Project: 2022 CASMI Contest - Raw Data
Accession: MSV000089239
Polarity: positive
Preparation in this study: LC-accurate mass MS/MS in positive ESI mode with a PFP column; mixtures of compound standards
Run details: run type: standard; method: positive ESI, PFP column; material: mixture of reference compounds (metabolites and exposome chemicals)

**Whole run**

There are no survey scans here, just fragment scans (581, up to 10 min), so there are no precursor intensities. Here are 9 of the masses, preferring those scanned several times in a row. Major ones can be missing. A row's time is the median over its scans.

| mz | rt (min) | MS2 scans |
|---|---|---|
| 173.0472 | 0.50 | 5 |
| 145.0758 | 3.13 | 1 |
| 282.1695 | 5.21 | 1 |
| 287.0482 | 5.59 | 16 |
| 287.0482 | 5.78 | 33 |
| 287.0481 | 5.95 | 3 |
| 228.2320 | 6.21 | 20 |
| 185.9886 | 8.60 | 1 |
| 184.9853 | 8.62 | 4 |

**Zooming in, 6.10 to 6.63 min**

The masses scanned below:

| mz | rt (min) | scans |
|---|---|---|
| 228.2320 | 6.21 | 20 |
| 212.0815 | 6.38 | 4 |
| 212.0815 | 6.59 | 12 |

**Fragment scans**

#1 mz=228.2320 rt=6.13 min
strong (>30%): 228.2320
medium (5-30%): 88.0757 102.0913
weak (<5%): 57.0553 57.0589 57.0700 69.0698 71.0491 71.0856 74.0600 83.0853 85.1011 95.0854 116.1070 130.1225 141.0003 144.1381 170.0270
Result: Tetradecanamide, CCCCCCCCCCCCCC(N)=O or a close isomer (C14H29NO, [M+H]+). Likely class: Fatty Acyls.
Peak assignments: 57.0700 = C4H9+ (C10H21NO lost); 69.0698 = C5H9+ (C9H21NO lost); 71.0491 = C4H7O+ (C10H23N lost); 71.0856 = C5H11+ (C9H19NO lost); 74.0600 = C3H8NO+ (C11H22 lost); 83.0853 = C6H11+ (C8H19NO lost); 85.1011 = C6H13+ (C8H17NO lost); 88.0757 = C4H10NO+ (C10H20 lost); 95.0854 = C7H11+; 102.0913 = C5H12NO+ (C9H18 lost); 116.1070 = C6H14NO+ (C8H16 lost); 130.1225 = C7H16NO+ (C7H14 lost); 144.1381 = C8H18NO+ (C6H12 lost); 228.2320 = C14H30NO+ (precursor)

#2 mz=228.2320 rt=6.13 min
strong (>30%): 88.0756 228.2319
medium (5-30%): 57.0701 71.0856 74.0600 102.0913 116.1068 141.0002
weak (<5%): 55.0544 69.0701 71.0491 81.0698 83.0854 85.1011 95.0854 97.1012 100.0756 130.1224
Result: Tetradecanamide, CCCCCCCCCCCCCC(N)=O or a close isomer (C14H29NO, [M+H]+). Likely class: Fatty Acyls.
Peak assignments: 55.0544 = C4H7+ (C10H23NO lost); 57.0701 = C4H9+ (C10H21NO lost); 69.0701 = C5H9+ (C9H21NO lost); 71.0491 = C4H7O+ (C10H23N lost); 71.0856 = C5H11+ (C9H19NO lost); 74.0600 = C3H8NO+ (C11H22 lost); 81.0698 = C6H9+; 83.0854 = C6H11+ (C8H19NO lost); 85.1011 = C6H13+ (C8H17NO lost); 88.0756 = C4H10NO+ (C10H20 lost); 95.0854 = C7H11+; 97.1012 = C7H13+ (C7H17NO lost); 100.0756 = C5H10NO+ (C9H20 lost); 102.0913 = C5H12NO+ (C9H18 lost); 116.1068 = C6H14NO+ (C8H16 lost); 130.1224 = C7H16NO+ (C7H14 lost); 228.2319 = C14H30NO+ (precursor)

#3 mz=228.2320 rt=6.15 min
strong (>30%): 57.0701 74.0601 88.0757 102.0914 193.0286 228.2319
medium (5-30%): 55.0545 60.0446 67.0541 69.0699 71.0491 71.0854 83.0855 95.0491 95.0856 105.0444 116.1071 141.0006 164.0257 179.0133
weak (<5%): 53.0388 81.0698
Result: Tetradecanamide, CCCCCCCCCCCCCC(N)=O or a close isomer (C14H29NO, [M+H]+). Likely class: Fatty Acyls.
Peak assignments: 53.0388 = C4H5+; 55.0545 = C4H7+ (C10H23NO lost); 57.0701 = C4H9+ (C10H21NO lost); 60.0446 = C2H6NO+ (C12H24 lost); 67.0541 = C5H7+; 69.0699 = C5H9+ (C9H21NO lost); 71.0491 = C4H7O+ (C10H23N lost); 71.0854 = C5H11+ (C9H19NO lost); 74.0601 = C3H8NO+ (C11H22 lost); 81.0698 = C6H9+; 83.0855 = C6H11+ (C8H19NO lost); 88.0757 = C4H10NO+ (C10H20 lost); 95.0856 = C7H11+; 102.0914 = C5H12NO+ (C9H18 lost); 116.1071 = C6H14NO+ (C8H16 lost); 228.2319 = C14H30NO+ (precursor)

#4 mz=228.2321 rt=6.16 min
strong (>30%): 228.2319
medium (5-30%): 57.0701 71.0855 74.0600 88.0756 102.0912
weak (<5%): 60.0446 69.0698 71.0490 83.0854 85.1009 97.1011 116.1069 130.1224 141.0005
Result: Tetradecanamide, CCCCCCCCCCCCCC(N)=O or a close isomer (C14H29NO, [M+H]+). Likely class: Fatty Acyls.
Peak assignments: 57.0701 = C4H9+ (C10H21NO lost); 60.0446 = C2H6NO+ (C12H24 lost); 69.0698 = C5H9+ (C9H21NO lost); 71.0490 = C4H7O+ (C10H23N lost); 71.0855 = C5H11+ (C9H19NO lost); 74.0600 = C3H8NO+ (C11H22 lost); 83.0854 = C6H11+ (C8H19NO lost); 85.1009 = C6H13+ (C8H17NO lost); 88.0756 = C4H10NO+ (C10H20 lost); 97.1011 = C7H13+ (C7H17NO lost); 102.0912 = C5H12NO+ (C9H18 lost); 116.1069 = C6H14NO+ (C8H16 lost); 130.1224 = C7H16NO+ (C7H14 lost); 228.2319 = C14H30NO+ (precursor)

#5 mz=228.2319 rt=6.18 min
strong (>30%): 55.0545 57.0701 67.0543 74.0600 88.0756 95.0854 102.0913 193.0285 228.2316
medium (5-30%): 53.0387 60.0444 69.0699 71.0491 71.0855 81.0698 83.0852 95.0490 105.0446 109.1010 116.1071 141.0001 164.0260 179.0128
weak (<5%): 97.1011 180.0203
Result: C14H30NO+; most likely C14H29NO as [M+H]+. No structure assigned.
Chance of each structure for C14H29NO [M+H]+: Tetradecanamide, CCCCCCCCCCCCCC(N)=O, p=13%; something else, p=87%
Peak assignments: 53.0387 = C4H5+; 55.0545 = C4H7+ (C10H23NO lost); 57.0701 = C4H9+ (C10H21NO lost); 60.0444 = C2H6NO+ (C12H24 lost); 67.0543 = C5H7+; 69.0699 = C5H9+ (C9H21NO lost); 71.0491 = C4H7O+ (C10H23N lost); 71.0855 = C5H11+ (C9H19NO lost); 74.0600 = C3H8NO+ (C11H22 lost); 81.0698 = C6H9+; 83.0852 = C6H11+ (C8H19NO lost); 88.0756 = C4H10NO+ (C10H20 lost); 95.0854 = C7H11+; 97.1011 = C7H13+ (C7H17NO lost); 102.0913 = C5H12NO+ (C9H18 lost); 109.1010 = C8H13+; 116.1071 = C6H14NO+ (C8H16 lost); 228.2316 = C14H30NO+ (precursor)

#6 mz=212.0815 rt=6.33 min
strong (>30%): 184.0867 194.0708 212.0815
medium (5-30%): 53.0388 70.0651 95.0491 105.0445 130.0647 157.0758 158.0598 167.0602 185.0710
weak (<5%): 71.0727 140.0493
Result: C12H10N3O+; most likely C12H9N3O as [M+H]+. No structure assigned.
Chance of each structure for C12H9N3O [M+H]+: 3-(1H-imidazol-5-ylmethylidene)-1H-indol-2-one, O=C1Nc2ccccc2C1=Cc1cnc[nH]1, p=11%; Milrinone, Cc1nc(O)c(C#N)cc1-c1ccncc1, p=9%; something else, p=80%
Peak assignments: 53.0388 = C4H5+ (C8H5N3O lost); 95.0491 = C6H7O+ (C6H3N3 lost); 105.0445 = C6H5N2+ (C6H5NO lost); 130.0647 = C9H8N+ (C3H2N2O lost); 140.0493 = C10H6N+ (C2H4N2O lost); 157.0758 = C10H9N2+ (C2HNO lost); 158.0598 = C10H8NO+ (C2H2N2 lost); 167.0602 = C11H7N2+ (CH3NO lost); 184.0867 = C11H10N3+ (CO lost); 185.0710 = C11H9N2O+ (HCN lost); 194.0708 = C12H8N3+ (H2O lost); 212.0815 = C12H10N3O+ (precursor)

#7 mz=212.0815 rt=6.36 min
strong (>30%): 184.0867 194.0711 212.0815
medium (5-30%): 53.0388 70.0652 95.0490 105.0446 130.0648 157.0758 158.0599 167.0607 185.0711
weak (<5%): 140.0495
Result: C12H10N3O+; most likely C12H9N3O as [M+H]+. No structure assigned.
Chance of each structure for C12H9N3O [M+H]+: 3-(1H-imidazol-5-ylmethylidene)-1H-indol-2-one, O=C1Nc2ccccc2C1=Cc1cnc[nH]1, p=11%; Milrinone, Cc1nc(O)c(C#N)cc1-c1ccncc1, p=9%; something else, p=80%
Peak assignments: 53.0388 = C4H5+ (C8H5N3O lost); 95.0490 = C6H7O+ (C6H3N3 lost); 105.0446 = C6H5N2+ (C6H5NO lost); 130.0648 = C9H8N+ (C3H2N2O lost); 140.0495 = C10H6N+ (C2H4N2O lost); 157.0758 = C10H9N2+ (C2HNO lost); 158.0599 = C10H8NO+ (C2H2N2 lost); 167.0607 = C11H7N2+ (CH3NO lost); 184.0867 = C11H10N3+ (CO lost); 185.0711 = C11H9N2O+ (HCN lost); 194.0711 = C12H8N3+ (H2O lost); 212.0815 = C12H10N3O+ (precursor)

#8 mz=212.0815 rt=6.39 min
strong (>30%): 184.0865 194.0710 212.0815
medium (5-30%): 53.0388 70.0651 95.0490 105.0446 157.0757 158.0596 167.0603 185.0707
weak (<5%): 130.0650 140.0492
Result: C12H10N3O+; most likely C12H9N3O as [M+H]+. No structure assigned.
Chance of each structure for C12H9N3O [M+H]+: 3-(1H-imidazol-5-ylmethylidene)-1H-indol-2-one, O=C1Nc2ccccc2C1=Cc1cnc[nH]1, p=11%; Milrinone, Cc1nc(O)c(C#N)cc1-c1ccncc1, p=9%; something else, p=80%
Peak assignments: 53.0388 = C4H5+ (C8H5N3O lost); 95.0490 = C6H7O+ (C6H3N3 lost); 105.0446 = C6H5N2+ (C6H5NO lost); 130.0650 = C9H8N+ (C3H2N2O lost); 140.0492 = C10H6N+ (C2H4N2O lost); 157.0757 = C10H9N2+ (C2HNO lost); 158.0596 = C10H8NO+ (C2H2N2 lost); 167.0603 = C11H7N2+ (CH3NO lost); 184.0865 = C11H10N3+ (CO lost); 185.0707 = C11H9N2O+ (HCN lost); 194.0710 = C12H8N3+ (H2O lost); 212.0815 = C12H10N3O+ (precursor)

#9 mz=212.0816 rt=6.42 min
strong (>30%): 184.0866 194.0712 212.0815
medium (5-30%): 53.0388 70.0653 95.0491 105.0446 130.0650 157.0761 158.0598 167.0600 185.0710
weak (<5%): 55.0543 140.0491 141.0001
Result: C12H10N3O+; most likely C12H9N3O as [M+H]+. No structure assigned.
Chance of each structure for C12H9N3O [M+H]+: 3-(1H-imidazol-5-ylmethylidene)-1H-indol-2-one, O=C1Nc2ccccc2C1=Cc1cnc[nH]1, p=11%; Milrinone, Cc1nc(O)c(C#N)cc1-c1ccncc1, p=9%; something else, p=80%
Peak assignments: 53.0388 = C4H5+ (C8H5N3O lost); 95.0491 = C6H7O+ (C6H3N3 lost); 105.0446 = C6H5N2+ (C6H5NO lost); 130.0650 = C9H8N+ (C3H2N2O lost); 140.0491 = C10H6N+ (C2H4N2O lost); 157.0761 = C10H9N2+ (C2HNO lost); 158.0598 = C10H8NO+ (C2H2N2 lost); 167.0600 = C11H7N2+ (CH3NO lost); 184.0866 = C11H10N3+ (CO lost); 185.0710 = C11H9N2O+ (HCN lost); 194.0712 = C12H8N3+ (H2O lost); 212.0815 = C12H10N3O+ (precursor)

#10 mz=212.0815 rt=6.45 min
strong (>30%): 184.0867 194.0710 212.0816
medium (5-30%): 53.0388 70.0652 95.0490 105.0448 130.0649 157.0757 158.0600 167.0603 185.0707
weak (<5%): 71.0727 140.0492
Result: C12H10N3O+; most likely C12H9N3O as [M+H]+. No structure assigned.
Chance of each structure for C12H9N3O [M+H]+: 3-(1H-imidazol-5-ylmethylidene)-1H-indol-2-one, O=C1Nc2ccccc2C1=Cc1cnc[nH]1, p=11%; Milrinone, Cc1nc(O)c(C#N)cc1-c1ccncc1, p=9%; something else, p=80%
Peak assignments: 53.0388 = C4H5+ (C8H5N3O lost); 95.0490 = C6H7O+ (C6H3N3 lost); 105.0448 = C6H5N2+ (C6H5NO lost); 130.0649 = C9H8N+ (C3H2N2O lost); 140.0492 = C10H6N+ (C2H4N2O lost); 157.0757 = C10H9N2+ (C2HNO lost); 158.0600 = C10H8NO+ (C2H2N2 lost); 167.0603 = C11H7N2+ (CH3NO lost); 184.0867 = C11H10N3+ (CO lost); 185.0707 = C11H9N2O+ (HCN lost); 194.0710 = C12H8N3+ (H2O lost); 212.0816 = C12H10N3O+ (precursor)

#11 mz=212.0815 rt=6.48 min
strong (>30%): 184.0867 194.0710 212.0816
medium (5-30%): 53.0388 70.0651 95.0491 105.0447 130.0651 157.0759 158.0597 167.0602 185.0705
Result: C12H10N3O+; most likely C12H9N3O as [M+H]+. No structure assigned.
Chance of each structure for C12H9N3O [M+H]+: 3-(1H-imidazol-5-ylmethylidene)-1H-indol-2-one, O=C1Nc2ccccc2C1=Cc1cnc[nH]1, p=11%; Milrinone, Cc1nc(O)c(C#N)cc1-c1ccncc1, p=9%; something else, p=80%
Peak assignments: 53.0388 = C4H5+ (C8H5N3O lost); 95.0491 = C6H7O+ (C6H3N3 lost); 105.0447 = C6H5N2+ (C6H5NO lost); 130.0651 = C9H8N+ (C3H2N2O lost); 157.0759 = C10H9N2+ (C2HNO lost); 158.0597 = C10H8NO+ (C2H2N2 lost); 167.0602 = C11H7N2+ (CH3NO lost); 184.0867 = C11H10N3+ (CO lost); 185.0705 = C11H9N2O+ (HCN lost); 194.0710 = C12H8N3+ (H2O lost); 212.0816 = C12H10N3O+ (precursor)

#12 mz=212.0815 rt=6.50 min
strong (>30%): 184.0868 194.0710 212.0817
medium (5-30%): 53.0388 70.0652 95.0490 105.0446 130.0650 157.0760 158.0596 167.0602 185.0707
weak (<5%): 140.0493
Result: C12H10N3O+; most likely C12H9N3O as [M+H]+. No structure assigned.
Chance of each structure for C12H9N3O [M+H]+: 3-(1H-imidazol-5-ylmethylidene)-1H-indol-2-one, O=C1Nc2ccccc2C1=Cc1cnc[nH]1, p=11%; Milrinone, Cc1nc(O)c(C#N)cc1-c1ccncc1, p=9%; something else, p=80%
Peak assignments: 53.0388 = C4H5+ (C8H5N3O lost); 95.0490 = C6H7O+ (C6H3N3 lost); 105.0446 = C6H5N2+ (C6H5NO lost); 130.0650 = C9H8N+ (C3H2N2O lost); 140.0493 = C10H6N+ (C2H4N2O lost); 157.0760 = C10H9N2+ (C2HNO lost); 158.0596 = C10H8NO+ (C2H2N2 lost); 167.0602 = C11H7N2+ (CH3NO lost); 184.0868 = C11H10N3+ (CO lost); 185.0707 = C11H9N2O+ (HCN lost); 194.0710 = C12H8N3+ (H2O lost); 212.0817 = C12H10N3O+ (precursor)

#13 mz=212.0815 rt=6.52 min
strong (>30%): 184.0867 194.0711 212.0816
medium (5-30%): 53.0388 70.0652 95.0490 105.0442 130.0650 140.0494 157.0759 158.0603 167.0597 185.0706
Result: C12H10N3O+; most likely C12H9N3O as [M+H]+. No structure assigned.
Chance of each structure for C12H9N3O [M+H]+: 3-(1H-imidazol-5-ylmethylidene)-1H-indol-2-one, O=C1Nc2ccccc2C1=Cc1cnc[nH]1, p=11%; Milrinone, Cc1nc(O)c(C#N)cc1-c1ccncc1, p=9%; something else, p=80%
Peak assignments: 53.0388 = C4H5+ (C8H5N3O lost); 95.0490 = C6H7O+ (C6H3N3 lost); 105.0442 = C6H5N2+ (C6H5NO lost); 130.0650 = C9H8N+ (C3H2N2O lost); 140.0494 = C10H6N+ (C2H4N2O lost); 157.0759 = C10H9N2+ (C2HNO lost); 158.0603 = C10H8NO+ (C2H2N2 lost); 167.0597 = C11H7N2+ (CH3NO lost); 184.0867 = C11H10N3+ (CO lost); 185.0706 = C11H9N2O+ (HCN lost); 194.0711 = C12H8N3+ (H2O lost); 212.0816 = C12H10N3O+ (precursor)

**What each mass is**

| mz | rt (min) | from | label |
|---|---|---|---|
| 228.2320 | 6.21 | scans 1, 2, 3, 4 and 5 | Tetradecanamide or an isomer, C14H29NO [M+H]+, usually a lab contaminant |
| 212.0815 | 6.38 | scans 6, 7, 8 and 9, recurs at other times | probably C12H9N3O [M+H]+ (perhaps background, or a peak's tail) |
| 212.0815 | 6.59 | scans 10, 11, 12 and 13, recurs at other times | probably C12H9N3O [M+H]+ (perhaps background, or a peak's tail) |